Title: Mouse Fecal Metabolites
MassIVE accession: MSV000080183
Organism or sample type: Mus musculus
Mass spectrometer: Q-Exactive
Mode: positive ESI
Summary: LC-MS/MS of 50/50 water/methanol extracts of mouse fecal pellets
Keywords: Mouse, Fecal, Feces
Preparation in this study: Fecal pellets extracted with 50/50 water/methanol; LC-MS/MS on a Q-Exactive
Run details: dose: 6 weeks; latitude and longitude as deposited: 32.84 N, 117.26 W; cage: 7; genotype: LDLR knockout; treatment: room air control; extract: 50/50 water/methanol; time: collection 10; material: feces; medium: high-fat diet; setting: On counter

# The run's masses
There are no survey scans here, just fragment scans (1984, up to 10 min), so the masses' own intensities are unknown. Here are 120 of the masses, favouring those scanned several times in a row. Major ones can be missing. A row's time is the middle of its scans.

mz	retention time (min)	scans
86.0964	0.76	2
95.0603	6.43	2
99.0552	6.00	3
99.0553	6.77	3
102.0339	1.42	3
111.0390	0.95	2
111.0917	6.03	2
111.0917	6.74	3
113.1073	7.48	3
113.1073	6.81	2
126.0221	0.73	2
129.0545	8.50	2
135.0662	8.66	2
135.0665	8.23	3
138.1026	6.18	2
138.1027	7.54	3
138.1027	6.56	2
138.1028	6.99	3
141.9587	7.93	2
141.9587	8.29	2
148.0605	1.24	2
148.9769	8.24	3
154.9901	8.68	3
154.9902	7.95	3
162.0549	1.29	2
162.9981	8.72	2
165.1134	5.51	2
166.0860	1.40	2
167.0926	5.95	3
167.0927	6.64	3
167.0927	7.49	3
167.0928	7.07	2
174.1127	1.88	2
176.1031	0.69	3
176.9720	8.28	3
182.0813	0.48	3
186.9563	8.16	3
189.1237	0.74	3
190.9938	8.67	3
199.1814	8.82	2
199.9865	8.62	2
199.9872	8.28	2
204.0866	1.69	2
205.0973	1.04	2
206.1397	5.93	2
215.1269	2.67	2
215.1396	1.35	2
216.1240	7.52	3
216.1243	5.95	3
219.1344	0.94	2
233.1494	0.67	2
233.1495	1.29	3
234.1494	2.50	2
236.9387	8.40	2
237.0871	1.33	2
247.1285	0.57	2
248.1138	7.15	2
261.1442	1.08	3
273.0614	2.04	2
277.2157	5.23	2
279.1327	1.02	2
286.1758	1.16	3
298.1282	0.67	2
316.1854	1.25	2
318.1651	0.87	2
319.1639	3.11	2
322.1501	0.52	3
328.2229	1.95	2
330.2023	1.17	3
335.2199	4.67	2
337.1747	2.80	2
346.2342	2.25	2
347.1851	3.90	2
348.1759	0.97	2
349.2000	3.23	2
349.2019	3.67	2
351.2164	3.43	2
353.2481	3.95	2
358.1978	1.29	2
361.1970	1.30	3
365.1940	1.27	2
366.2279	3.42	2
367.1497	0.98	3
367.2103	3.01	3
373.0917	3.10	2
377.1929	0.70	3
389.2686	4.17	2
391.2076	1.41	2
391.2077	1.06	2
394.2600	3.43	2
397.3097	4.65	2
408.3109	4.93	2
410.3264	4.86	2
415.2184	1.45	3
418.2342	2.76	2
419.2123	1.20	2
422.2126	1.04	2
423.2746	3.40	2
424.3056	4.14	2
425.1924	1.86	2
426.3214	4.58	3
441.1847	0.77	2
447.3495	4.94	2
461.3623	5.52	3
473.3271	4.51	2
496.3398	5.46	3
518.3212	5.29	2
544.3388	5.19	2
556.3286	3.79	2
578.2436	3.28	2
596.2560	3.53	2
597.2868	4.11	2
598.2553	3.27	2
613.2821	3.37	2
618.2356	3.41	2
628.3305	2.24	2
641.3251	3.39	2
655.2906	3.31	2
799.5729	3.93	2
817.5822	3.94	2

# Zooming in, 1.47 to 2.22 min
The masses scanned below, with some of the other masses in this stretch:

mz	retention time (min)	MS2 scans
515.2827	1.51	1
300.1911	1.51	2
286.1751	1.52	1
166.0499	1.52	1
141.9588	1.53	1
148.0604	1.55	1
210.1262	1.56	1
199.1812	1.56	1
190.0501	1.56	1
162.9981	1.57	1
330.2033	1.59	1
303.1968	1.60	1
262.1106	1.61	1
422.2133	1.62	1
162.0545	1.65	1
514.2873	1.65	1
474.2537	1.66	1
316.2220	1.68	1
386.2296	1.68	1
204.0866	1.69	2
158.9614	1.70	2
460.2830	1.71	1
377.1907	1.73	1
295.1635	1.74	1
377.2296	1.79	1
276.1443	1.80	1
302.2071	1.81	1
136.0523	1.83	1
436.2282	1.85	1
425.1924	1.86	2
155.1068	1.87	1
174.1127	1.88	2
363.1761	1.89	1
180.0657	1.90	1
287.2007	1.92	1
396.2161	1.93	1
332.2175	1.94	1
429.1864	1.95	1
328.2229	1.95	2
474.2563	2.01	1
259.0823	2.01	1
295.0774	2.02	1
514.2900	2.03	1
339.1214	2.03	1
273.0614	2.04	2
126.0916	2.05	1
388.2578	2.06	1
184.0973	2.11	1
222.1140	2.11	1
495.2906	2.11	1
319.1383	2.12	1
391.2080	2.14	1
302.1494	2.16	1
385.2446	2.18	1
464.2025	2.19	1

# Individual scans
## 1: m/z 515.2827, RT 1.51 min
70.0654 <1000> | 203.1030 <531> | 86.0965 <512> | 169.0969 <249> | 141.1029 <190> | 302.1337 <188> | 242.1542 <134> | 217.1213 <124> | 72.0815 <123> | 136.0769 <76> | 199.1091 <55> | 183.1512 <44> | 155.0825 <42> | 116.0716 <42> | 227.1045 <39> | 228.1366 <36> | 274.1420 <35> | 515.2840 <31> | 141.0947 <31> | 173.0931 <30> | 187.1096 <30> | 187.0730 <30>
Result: Tentative composition C22H39N6O8+. Another ion of the same compound would help confirm this. Confidence 0.50.
Assigned peaks:
- 515.2840 C22H39N6O8+ (precursor)
- 302.1337 C12H20N3O6+
- 242.1542 C16H20NO+
- 199.1091 C9H15N2O3+
- 169.0969 C8H13N2O2+
- 155.0825 C7H11N2O2+
- 141.1029 C7H13N2O+
- 136.0769 C8H10NO+
- 116.0716 C5H10NO2+
- 86.0965 C5H12N+
- 72.0815 C4H10N+
- 70.0654 C4H8N+

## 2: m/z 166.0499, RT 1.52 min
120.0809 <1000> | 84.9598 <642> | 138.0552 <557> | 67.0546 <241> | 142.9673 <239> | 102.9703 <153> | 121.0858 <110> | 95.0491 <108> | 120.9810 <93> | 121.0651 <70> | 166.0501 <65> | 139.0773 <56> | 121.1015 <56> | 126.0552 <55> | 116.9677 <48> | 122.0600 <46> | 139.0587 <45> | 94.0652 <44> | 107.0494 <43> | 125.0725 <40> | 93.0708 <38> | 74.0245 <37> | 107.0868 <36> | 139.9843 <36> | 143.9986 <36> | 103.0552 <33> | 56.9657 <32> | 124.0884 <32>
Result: Tentative composition C8H8NO3+. This spectrum alone may not be enough to confirm it. Some main peaks are unassigned, so the spectrum may be mixed.

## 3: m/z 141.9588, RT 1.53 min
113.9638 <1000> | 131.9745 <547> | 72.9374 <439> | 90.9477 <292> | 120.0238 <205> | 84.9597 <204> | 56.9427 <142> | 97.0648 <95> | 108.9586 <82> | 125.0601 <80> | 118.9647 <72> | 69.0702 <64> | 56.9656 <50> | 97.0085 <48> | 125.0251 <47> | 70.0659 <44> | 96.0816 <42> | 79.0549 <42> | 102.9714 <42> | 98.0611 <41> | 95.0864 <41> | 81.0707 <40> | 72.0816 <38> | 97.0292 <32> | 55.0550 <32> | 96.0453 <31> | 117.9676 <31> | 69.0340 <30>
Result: Reads as inorganic or metal-containing ion. Confidence 0.80.

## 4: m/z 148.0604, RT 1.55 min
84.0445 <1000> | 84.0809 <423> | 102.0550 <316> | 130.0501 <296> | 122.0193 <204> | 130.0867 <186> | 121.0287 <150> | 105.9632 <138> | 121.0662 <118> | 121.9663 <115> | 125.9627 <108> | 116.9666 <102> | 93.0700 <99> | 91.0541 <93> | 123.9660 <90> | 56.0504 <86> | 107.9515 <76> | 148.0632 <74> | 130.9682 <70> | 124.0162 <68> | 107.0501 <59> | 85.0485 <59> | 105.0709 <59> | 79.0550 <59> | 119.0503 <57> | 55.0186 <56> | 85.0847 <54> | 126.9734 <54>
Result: C5H10NO4+; most likely C5H9NO4 as [M+H]+. No structure assigned. This scan alone may not settle the call. Confidence 0.84.
Structure candidates for C5H9NO4 [M+H]+, most likely first:
- glutamic acid, NC(CCC(=O)O)C(=O)O 32%
- 4-Hydroxyglutamate semialdehyde, NC(CC(O)C=O)C(=O)O 7%
- none of these 61%
Assigned peaks:
- 130.0501 C5H8NO3+ loss of H2O
- 102.0550 C4H8NO2+ loss of CH2O2
- 84.0445 C4H6NO+ loss of CH2O2 + H2O
- 56.0504 C3H6N+ loss of C2H4O4
- 55.0186 C3H3O+ loss of C2H7NO3

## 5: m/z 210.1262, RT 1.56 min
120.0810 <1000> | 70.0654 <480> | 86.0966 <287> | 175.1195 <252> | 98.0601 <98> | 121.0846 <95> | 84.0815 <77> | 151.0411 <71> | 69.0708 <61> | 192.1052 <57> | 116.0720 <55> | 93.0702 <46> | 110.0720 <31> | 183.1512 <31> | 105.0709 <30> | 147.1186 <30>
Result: Formula candidates: C15H16N+ 0.50. Fragments with one fitting formula: 120.0810 C8H10N+, 86.0966 C5H12N+, 84.0815 C5H10N+, 70.0654 C4H8N+, 69.0708 C5H9+. Possible markers: 120.0810 (phenylalanine immonium), 86.0966 (leucine or isoleucine immonium), 70.0654 (proline immonium).

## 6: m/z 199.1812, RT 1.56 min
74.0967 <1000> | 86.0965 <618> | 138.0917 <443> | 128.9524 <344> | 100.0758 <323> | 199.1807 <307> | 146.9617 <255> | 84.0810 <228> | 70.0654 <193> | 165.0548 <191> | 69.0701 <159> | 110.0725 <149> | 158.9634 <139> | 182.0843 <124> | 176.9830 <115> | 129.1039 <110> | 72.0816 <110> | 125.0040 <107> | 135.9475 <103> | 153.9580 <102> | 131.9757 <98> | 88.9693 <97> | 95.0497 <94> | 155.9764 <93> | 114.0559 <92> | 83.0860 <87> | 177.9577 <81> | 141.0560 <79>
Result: C11H23N2O+; most likely C11H22N2O as [M+H]+. No structure assigned. Confidence 0.73.
Assigned peaks:
- 199.1807 C11H23N2O+ (precursor)
- 100.0758 C5H10NO+ loss of C6H13N
- 95.0497 C6H7O+
- 86.0965 C5H12N+
- 84.0810 C5H10N+
- 83.0860 C6H11+
- 74.0967 C4H12N+
- 72.0816 C4H10N+
- 70.0654 C4H8N+
- 69.0701 C5H9+

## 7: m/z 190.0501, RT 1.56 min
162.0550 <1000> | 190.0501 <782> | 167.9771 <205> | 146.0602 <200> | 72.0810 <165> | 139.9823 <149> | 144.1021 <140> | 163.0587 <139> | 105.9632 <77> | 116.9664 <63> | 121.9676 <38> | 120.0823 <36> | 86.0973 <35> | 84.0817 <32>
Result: C10H8NO3+; most likely C10H7NO3 as [M+H]+. No structure assigned. Confidence 0.94.
Structure candidates for C10H7NO3 [M+H]+, most likely first:
- Kynurenic acid, O=C(O)c1cc(=O)c2ccccc2[nH]1 40%
- 8-hydroxy-2-quinolinecarboxylic acid, O=C(O)c1ccc2cccc(O)c2n1 8%
- none of these 52%
Assigned peaks:
- 190.0501 C10H8NO3+ (precursor)
- 162.0550 C9H8NO2+ loss of CO
- 146.0602 C9H8NO+ loss of CO2

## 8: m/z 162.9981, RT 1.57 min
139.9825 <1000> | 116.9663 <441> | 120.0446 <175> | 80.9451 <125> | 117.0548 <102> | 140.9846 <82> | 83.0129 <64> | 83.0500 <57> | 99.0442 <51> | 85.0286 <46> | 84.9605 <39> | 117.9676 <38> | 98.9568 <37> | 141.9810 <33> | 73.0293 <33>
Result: Reads as inorganic or metal-containing ion. Confidence 0.80.

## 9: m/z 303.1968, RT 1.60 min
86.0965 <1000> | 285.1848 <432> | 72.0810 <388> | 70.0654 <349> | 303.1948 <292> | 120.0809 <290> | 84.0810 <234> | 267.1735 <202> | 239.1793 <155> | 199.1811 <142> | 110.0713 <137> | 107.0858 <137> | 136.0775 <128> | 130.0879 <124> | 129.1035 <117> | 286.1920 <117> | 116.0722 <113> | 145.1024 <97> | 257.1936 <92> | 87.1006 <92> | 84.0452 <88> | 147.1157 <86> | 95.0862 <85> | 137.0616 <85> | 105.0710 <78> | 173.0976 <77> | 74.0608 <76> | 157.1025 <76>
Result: Fragments with one fitting formula: 145.1024 C11H13+, 107.0858 C8H11+, 105.0710 C8H9+, 95.0862 C7H11+, 86.0965 C5H12N+, 84.0810 C5H10N+, 84.0452 C4H6NO+, 74.0608 C3H8NO+, 72.0810 C4H10N+, 70.0654 C4H8N+. Possible markers: 86.0965 (leucine or isoleucine immonium), 84.0810 (lysine or pipecolate immonium), 70.0654 (proline immonium).

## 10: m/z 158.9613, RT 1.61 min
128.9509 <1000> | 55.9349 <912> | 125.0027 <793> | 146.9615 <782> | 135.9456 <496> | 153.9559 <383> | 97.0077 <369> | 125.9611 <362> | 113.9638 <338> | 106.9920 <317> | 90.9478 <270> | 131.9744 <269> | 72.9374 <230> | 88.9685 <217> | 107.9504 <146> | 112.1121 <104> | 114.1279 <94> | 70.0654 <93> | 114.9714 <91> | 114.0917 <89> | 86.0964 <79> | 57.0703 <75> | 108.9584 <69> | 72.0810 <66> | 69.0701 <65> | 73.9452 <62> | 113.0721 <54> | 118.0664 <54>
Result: Reads as salt cluster ion. Confidence 0.80.

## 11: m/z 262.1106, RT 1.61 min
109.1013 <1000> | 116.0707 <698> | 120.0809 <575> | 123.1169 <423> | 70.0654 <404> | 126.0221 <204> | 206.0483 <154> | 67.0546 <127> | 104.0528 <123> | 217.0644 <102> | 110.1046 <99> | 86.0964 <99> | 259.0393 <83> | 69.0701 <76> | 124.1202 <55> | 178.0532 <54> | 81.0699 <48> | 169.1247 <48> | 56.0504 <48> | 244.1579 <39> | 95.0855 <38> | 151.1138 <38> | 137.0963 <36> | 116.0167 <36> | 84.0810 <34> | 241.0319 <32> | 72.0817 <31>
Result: The ion is C11H20NO4S+. This scan alone may not settle the call. Confidence 0.97.
Assigned peaks:
- 206.0483 C7H12NO4S+ loss of C4H8
- 178.0532 C6H12NO3S+ loss of C5H8O
- 126.0221 C2H8NO3S+
- 123.1169 C9H15+
- 120.0809 C8H10N+
- 116.0707 C5H10NO2+
- 109.1013 C8H13+
- 104.0528 C4H10NS+
- 86.0964 C5H12N+
- 81.0699 C6H9+
- 70.0654 C4H8N+
- 69.0701 C5H9+
- 67.0546 C5H7+
- 56.0504 C3H6N+

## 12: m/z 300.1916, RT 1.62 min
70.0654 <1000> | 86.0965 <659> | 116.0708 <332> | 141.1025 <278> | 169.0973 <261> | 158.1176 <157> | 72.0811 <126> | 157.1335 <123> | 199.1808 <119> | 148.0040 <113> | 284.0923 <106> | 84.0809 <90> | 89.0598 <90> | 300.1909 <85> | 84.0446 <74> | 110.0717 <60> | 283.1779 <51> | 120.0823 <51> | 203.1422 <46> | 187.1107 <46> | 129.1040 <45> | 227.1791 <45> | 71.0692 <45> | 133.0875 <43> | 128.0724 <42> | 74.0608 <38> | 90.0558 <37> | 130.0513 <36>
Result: Tentatively Ala-Pro-Ile, CCC(C)C(NC(=O)C1CCCN1C(=O)C(C)N)C(=O)O or a related isomer (C14H25N3O4, [M+H]+). Confidence 0.51.
Structure candidates for C14H25N3O4 [M+H]+, most likely first:
- Ala-Pro-Ile, CCC(C)C(NC(=O)C1CCCN1C(=O)C(C)N)C(=O)O 10%
- Ala-Pro-Leu, CC(C)CC(NC(=O)C1CCCN1C(=O)C(C)N)C(=O)O 5%
- none of these 85%
Assigned peaks:
- 300.1909 C14H26N3O4+ (precursor)
- 199.1808 C11H23N2O+
- 169.0973 C8H13N2O2+
- 158.1176 C8H16NO2+
- 157.1335 C8H17N2O+
- 141.1025 C7H13N2O+
- 116.0708 C5H10NO2+
- 110.0717 C5H8N3+
- 86.0965 C5H12N+
- 84.0809 C5H10N+
- 84.0446 C4H6NO+
- 72.0811 C4H10N+
- 70.0654 C4H8N+

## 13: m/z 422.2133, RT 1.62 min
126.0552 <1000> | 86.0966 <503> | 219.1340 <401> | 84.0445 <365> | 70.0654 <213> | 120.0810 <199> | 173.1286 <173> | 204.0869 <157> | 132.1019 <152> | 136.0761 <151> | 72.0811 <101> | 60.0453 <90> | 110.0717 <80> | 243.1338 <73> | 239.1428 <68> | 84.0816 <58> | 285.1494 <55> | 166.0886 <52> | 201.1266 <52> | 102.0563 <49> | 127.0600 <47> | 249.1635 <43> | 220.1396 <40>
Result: Losses from the precursor: C8H13NO5 to 219.1340. Fragments with one fitting formula: 120.0810 C8H10N+, 86.0966 C5H12N+, 84.0816 C5H10N+, 84.0445 C4H6NO+, 72.0811 C4H10N+, 70.0654 C4H8N+, 60.0453 C2H6NO+. Possible markers: 120.0810 (phenylalanine immonium), 86.0966 (leucine or isoleucine immonium), 84.0445 (glutamate or glutamine fragment).

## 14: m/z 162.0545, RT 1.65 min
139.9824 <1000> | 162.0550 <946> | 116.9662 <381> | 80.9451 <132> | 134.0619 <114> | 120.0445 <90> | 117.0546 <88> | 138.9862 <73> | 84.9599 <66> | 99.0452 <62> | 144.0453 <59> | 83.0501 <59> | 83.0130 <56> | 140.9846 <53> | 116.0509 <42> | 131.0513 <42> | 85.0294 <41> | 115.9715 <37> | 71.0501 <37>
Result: The ion is C9H8NO2+. Some main peaks are unassigned, so the spectrum may be mixed.

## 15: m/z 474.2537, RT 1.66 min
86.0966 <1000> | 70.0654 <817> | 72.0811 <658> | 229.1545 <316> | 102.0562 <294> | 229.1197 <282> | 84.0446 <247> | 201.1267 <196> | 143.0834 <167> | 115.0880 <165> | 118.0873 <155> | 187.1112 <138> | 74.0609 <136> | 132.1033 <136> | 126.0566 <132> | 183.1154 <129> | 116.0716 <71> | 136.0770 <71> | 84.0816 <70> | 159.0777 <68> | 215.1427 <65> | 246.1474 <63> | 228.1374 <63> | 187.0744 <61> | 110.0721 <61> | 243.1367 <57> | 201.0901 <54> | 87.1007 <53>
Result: Tentative composition C20H36N5O8+. Confidence 0.51.
Assigned peaks:
- 229.1545 C11H21N2O3+
- 229.1197 C10H17N2O4+
- 228.1374 C15H18NO+
- 215.1427 C15H19O+
- 201.1267 C14H17O+
- 201.0901 C13H13O2+
- 187.1112 C13H15O+
- 159.0777 C6H11N2O3+
- 118.0873 C5H12NO2+
- 116.0716 C5H10NO2+
- 110.0721 C5H8N3+
- 102.0562 C4H8NO2+
- 86.0966 C5H12N+
- 84.0816 C5H10N+
- 84.0446 C4H6NO+
- 74.0609 C3H8NO+
- 72.0811 C4H10N+
- 70.0654 C4H8N+

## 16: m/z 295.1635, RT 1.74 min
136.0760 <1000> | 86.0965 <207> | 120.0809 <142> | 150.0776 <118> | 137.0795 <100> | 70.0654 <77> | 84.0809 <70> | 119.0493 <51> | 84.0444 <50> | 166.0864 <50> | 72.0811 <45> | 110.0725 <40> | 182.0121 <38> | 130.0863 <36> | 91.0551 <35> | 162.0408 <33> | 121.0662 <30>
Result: H-Tyr-Ile-OH, CCC(C)C(NC(=O)C(N)Cc1ccc(O)cc1)C(=O)O or a close isomer (C15H22N2O4, [M+H]+). Confidence 0.91. Class: Carboxylic acids and derivatives.
Structure candidates for C15H22N2O4 [M+H]+, most likely first:
- H-Tyr-Ile-OH, CCC(C)C(NC(=O)C(N)Cc1ccc(O)cc1)C(=O)O 16%
- H-Tyr-Leu-OH, CC(C)CC(NC(=O)C(N)Cc1ccc(O)cc1)C(=O)O 9%
- none of these 75%
Assigned peaks:
- 166.0864 C9H12NO2+
- 150.0776 C8H10N2O+•
- 136.0760 C8H10NO+
- 120.0809 C8H10N+
- 119.0493 C8H7O+
- 86.0965 C5H12N+
- 84.0809 C5H10N+
- 84.0444 C4H6NO+
- 72.0811 C4H10N+
- 70.0654 C4H8N+

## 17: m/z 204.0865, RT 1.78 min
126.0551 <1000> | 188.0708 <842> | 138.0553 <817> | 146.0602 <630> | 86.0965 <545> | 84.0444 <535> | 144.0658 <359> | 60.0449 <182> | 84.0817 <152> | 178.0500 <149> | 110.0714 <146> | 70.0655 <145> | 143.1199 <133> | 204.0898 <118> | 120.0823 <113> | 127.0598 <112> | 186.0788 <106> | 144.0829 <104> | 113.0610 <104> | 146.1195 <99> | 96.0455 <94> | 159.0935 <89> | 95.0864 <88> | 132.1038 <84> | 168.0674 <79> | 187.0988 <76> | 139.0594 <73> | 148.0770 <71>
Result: The ion is C8H14NO5+. Confidence 0.91.
Assigned peaks:
- 144.0658 C6H10NO3+ loss of C2H4O2
- 138.0553 C7H8NO2+
- 126.0551 C6H8NO2+ loss of C2H6O3
- 96.0455 C5H6NO+
- 95.0864 C7H11+
- 86.0965 C5H12N+
- 84.0817 C5H10N+
- 84.0444 C4H6NO+
- 70.0655 C4H8N+
- 60.0449 C2H6NO+

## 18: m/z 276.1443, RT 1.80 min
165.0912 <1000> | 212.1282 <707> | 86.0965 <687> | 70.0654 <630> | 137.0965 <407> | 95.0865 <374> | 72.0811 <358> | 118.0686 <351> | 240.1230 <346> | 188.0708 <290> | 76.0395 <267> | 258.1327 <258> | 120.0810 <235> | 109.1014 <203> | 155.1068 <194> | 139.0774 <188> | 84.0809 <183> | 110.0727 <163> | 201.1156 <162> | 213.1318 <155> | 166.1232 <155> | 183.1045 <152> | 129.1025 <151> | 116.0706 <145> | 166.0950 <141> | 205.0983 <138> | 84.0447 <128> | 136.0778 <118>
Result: C12H22NO6+; most likely C12H21NO6 as [M+H]+. No structure assigned. Confidence 0.88.
Assigned peaks:
- 258.1327 C12H20NO5+ loss of H2O
- 240.1230 C12H18NO4+ loss of 2 H2O
- 212.1282 C11H18NO3+ loss of CH2O2 + H2O
- 188.0708 C11H10NO2+
- 166.1232 C10H16NO+
- 165.0912 C10H13O2+
- 155.1068 C9H15O2+
- 137.0965 C9H13O+
- 120.0810 C8H10N+
- 116.0706 C5H10NO2+
- 109.1014 C8H13+
- 95.0865 C7H11+
- 86.0965 C5H12N+
- 84.0809 C5H10N+
- 84.0447 C4H6NO+
- 76.0395 C2H6NO2+
- 72.0811 C4H10N+
- 70.0654 C4H8N+

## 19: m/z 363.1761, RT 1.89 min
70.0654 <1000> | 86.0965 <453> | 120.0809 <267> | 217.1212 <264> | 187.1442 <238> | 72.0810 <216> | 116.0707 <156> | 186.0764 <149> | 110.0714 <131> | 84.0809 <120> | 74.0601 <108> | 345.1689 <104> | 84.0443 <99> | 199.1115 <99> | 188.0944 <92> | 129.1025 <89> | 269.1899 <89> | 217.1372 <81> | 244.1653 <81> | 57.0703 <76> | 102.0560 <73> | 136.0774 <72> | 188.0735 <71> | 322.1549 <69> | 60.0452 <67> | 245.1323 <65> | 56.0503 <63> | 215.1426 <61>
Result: Formula candidates: C15H27N2O8+ 0.64. Top candidate: [M+H]+ of C15H26N2O8. Assuming C15H27N2O8+: assigned ions: 217.1212 C14H17O2+, 199.1115 C14H15O+, 187.1442 C9H19N2O2+, 186.0764 C8H12NO4+, 129.1025 C6H13N2O+, 120.0809 C8H10N+, 116.0707 C5H10NO2+, 102.0560 C4H8NO2+, 86.0965 C5H12N+, 84.0809 C5H10N+, 84.0443 C4H6NO+, 74.0601 C3H8NO+, 72.0810 C4H10N+, 70.0654 C4H8N+, 60.0452 C2H6NO+, 57.0703 C4H9+, 56.0503 C3H6N+. Losses from the precursor: C6H8O6 to 187.1442.

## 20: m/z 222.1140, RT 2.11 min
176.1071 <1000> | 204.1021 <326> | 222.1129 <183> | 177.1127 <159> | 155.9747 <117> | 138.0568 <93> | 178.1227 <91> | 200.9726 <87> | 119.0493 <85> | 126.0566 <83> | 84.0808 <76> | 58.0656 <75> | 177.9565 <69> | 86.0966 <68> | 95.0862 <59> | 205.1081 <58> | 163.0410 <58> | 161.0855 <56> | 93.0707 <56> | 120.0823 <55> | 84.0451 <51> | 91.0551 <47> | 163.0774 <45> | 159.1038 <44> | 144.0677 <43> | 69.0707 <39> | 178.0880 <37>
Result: C12H16NO3+; most likely C12H15NO3 as [M+H]+. No structure assigned. This scan alone may not settle the call. Confidence 0.73.
Assigned peaks:
- 222.1129 C12H16NO3+ (precursor)
- 204.1021 C12H14NO2+ loss of H2O
- 178.1227 C11H16NO+ loss of CO2
- 176.1071 C11H14NO+ loss of CH2O2
- 119.0493 C8H7O+
- 95.0862 C7H11+
- 93.0707 C7H9+
- 91.0551 C7H7+
- 86.0966 C5H12N+
- 84.0808 C5H10N+
- 84.0451 C4H6NO+
- 58.0656 C3H8N+

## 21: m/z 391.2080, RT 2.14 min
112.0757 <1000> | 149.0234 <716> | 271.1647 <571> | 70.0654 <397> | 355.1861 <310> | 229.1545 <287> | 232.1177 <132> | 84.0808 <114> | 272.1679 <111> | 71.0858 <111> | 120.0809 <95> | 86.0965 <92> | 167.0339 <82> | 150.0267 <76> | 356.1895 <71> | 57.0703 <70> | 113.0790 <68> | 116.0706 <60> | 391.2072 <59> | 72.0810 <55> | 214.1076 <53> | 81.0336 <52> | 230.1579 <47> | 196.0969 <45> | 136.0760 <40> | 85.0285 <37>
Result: C17H31N2O8+; most likely C17H30N2O8 as [M+H]+. No structure assigned. Confidence 0.92.
Assigned peaks:
- 391.2072 C17H31N2O8+ (precursor)
- 355.1861 C17H27N2O6+ loss of 2 H2O
- 271.1647 C13H23N2O4+
- 232.1177 C10H18NO5+
- 229.1545 C11H21N2O3+
- 214.1076 C10H16NO4+
- 196.0969 C10H14NO3+
- 167.0339 C8H7O4+
- 149.0234 C8H5O3+
- 136.0760 C8H10NO+
- 120.0809 C8H10N+
- 116.0706 C5H10NO2+
- 112.0757 C6H10NO+
- 86.0965 C5H12N+
- 84.0808 C5H10N+
- 81.0336 C5H5O+
- 72.0810 C4H10N+
- 71.0858 C5H11+
- 70.0654 C4H8N+
- 57.0703 C4H9+

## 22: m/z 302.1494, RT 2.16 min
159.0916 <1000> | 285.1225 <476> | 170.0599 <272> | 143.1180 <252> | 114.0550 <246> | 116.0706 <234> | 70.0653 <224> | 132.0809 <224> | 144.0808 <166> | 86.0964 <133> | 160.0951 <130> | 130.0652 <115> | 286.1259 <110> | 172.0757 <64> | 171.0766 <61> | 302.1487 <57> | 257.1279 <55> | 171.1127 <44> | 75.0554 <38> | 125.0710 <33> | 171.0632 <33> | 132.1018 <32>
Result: Formula C16H19N3O3, ion [M+H]+. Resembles trp-pro (C(c1c[nH]c2ccccc12)C(N)C(=O)N1CCCC1C(=O)O) but not peak for peak; possibly an isomer.
Assigned peaks:
- 302.1487 C16H20N3O3+ (precursor)
- 285.1225 C16H17N2O3+ loss of NH3
- 257.1279 C15H17N2O2+ loss of CH3NO
- 170.0599 C11H8NO+
- 159.0916 C10H11N2+
- 144.0808 C10H10N+
- 132.0809 C9H10N+

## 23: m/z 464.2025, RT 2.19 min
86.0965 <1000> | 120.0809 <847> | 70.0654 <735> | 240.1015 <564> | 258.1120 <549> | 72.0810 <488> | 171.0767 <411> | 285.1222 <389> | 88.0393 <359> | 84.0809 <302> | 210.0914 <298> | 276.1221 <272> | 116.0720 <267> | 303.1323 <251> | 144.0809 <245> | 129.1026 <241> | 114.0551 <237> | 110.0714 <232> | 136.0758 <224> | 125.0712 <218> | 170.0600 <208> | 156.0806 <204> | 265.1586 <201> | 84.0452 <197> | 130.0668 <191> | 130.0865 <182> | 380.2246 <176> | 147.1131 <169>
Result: Formula candidates: C22H30N3O8+ 0.12. Fragments with one fitting formula: 156.0806 C11H10N+, 144.0809 C10H10N+, 120.0809 C8H10N+, 114.0551 C5H8NO2+, 88.0393 C3H6NO2+, 86.0965 C5H12N+, 84.0809 C5H10N+, 84.0452 C4H6NO+, 72.0810 C4H10N+, 70.0654 C4H8N+. Possible markers: 120.0809 (phenylalanine immonium), 86.0965 (leucine or isoleucine immonium), 84.0809 (lysine or pipecolate immonium).

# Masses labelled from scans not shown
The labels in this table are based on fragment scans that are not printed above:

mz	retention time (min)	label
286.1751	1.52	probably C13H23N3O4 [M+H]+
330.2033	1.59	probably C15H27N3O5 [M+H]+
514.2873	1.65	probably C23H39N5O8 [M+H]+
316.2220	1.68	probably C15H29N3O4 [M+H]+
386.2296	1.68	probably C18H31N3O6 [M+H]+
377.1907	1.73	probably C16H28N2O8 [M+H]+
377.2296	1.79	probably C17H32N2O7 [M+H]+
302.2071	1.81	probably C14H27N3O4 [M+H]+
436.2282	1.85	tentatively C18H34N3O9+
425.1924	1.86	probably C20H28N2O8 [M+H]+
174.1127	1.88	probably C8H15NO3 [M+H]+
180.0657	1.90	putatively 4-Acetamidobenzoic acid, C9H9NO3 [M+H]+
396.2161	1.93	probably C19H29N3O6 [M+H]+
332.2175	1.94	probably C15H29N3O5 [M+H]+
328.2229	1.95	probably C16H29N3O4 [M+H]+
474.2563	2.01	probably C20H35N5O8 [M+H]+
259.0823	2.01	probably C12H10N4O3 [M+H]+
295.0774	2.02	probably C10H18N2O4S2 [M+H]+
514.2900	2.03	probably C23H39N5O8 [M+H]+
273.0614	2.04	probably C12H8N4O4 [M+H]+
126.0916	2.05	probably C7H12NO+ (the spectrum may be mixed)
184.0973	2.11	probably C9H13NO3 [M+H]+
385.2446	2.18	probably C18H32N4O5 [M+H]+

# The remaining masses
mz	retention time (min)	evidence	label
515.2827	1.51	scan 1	tentatively C22H39N6O8+
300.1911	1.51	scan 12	tentatively Ala-Pro-Ile or an isomer, C14H25N3O4 [M+H]+
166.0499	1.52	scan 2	tentatively C8H8NO3+ (the spectrum may be mixed)
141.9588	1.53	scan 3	probably an inorganic or metal-containing ion
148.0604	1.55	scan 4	probably C5H9NO4 [M+H]+
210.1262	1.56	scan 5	unassigned
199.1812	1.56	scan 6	probably C11H22N2O [M+H]+
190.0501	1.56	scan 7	probably C10H7NO3 [M+H]+
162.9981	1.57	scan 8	probably an inorganic or metal-containing ion
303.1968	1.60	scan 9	unassigned
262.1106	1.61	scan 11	probably C11H20NO4S+
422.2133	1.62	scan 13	unassigned
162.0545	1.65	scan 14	probably C9H8NO2+ (the spectrum may be mixed)
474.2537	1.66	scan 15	tentatively C20H36N5O8+
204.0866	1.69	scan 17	C8H14NO5+
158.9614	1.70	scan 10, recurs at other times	probably a salt cluster ion (perhaps background, or a peak's tail)
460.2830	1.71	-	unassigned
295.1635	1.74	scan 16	H-Tyr-Ile-OH or an isomer, C15H22N2O4 [M+H]+
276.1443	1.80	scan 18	probably C12H21NO6 [M+H]+
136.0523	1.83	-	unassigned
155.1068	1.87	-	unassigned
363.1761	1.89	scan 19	unassigned
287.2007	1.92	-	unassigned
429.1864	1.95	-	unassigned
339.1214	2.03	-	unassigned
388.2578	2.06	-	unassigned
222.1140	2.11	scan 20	probably C12H15NO3 [M+H]+
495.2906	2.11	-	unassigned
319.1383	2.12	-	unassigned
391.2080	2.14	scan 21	probably C17H30N2O8 [M+H]+
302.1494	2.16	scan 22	tentatively trp-pro or an isomer, C16H19N3O3 [M+H]+
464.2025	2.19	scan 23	unassigned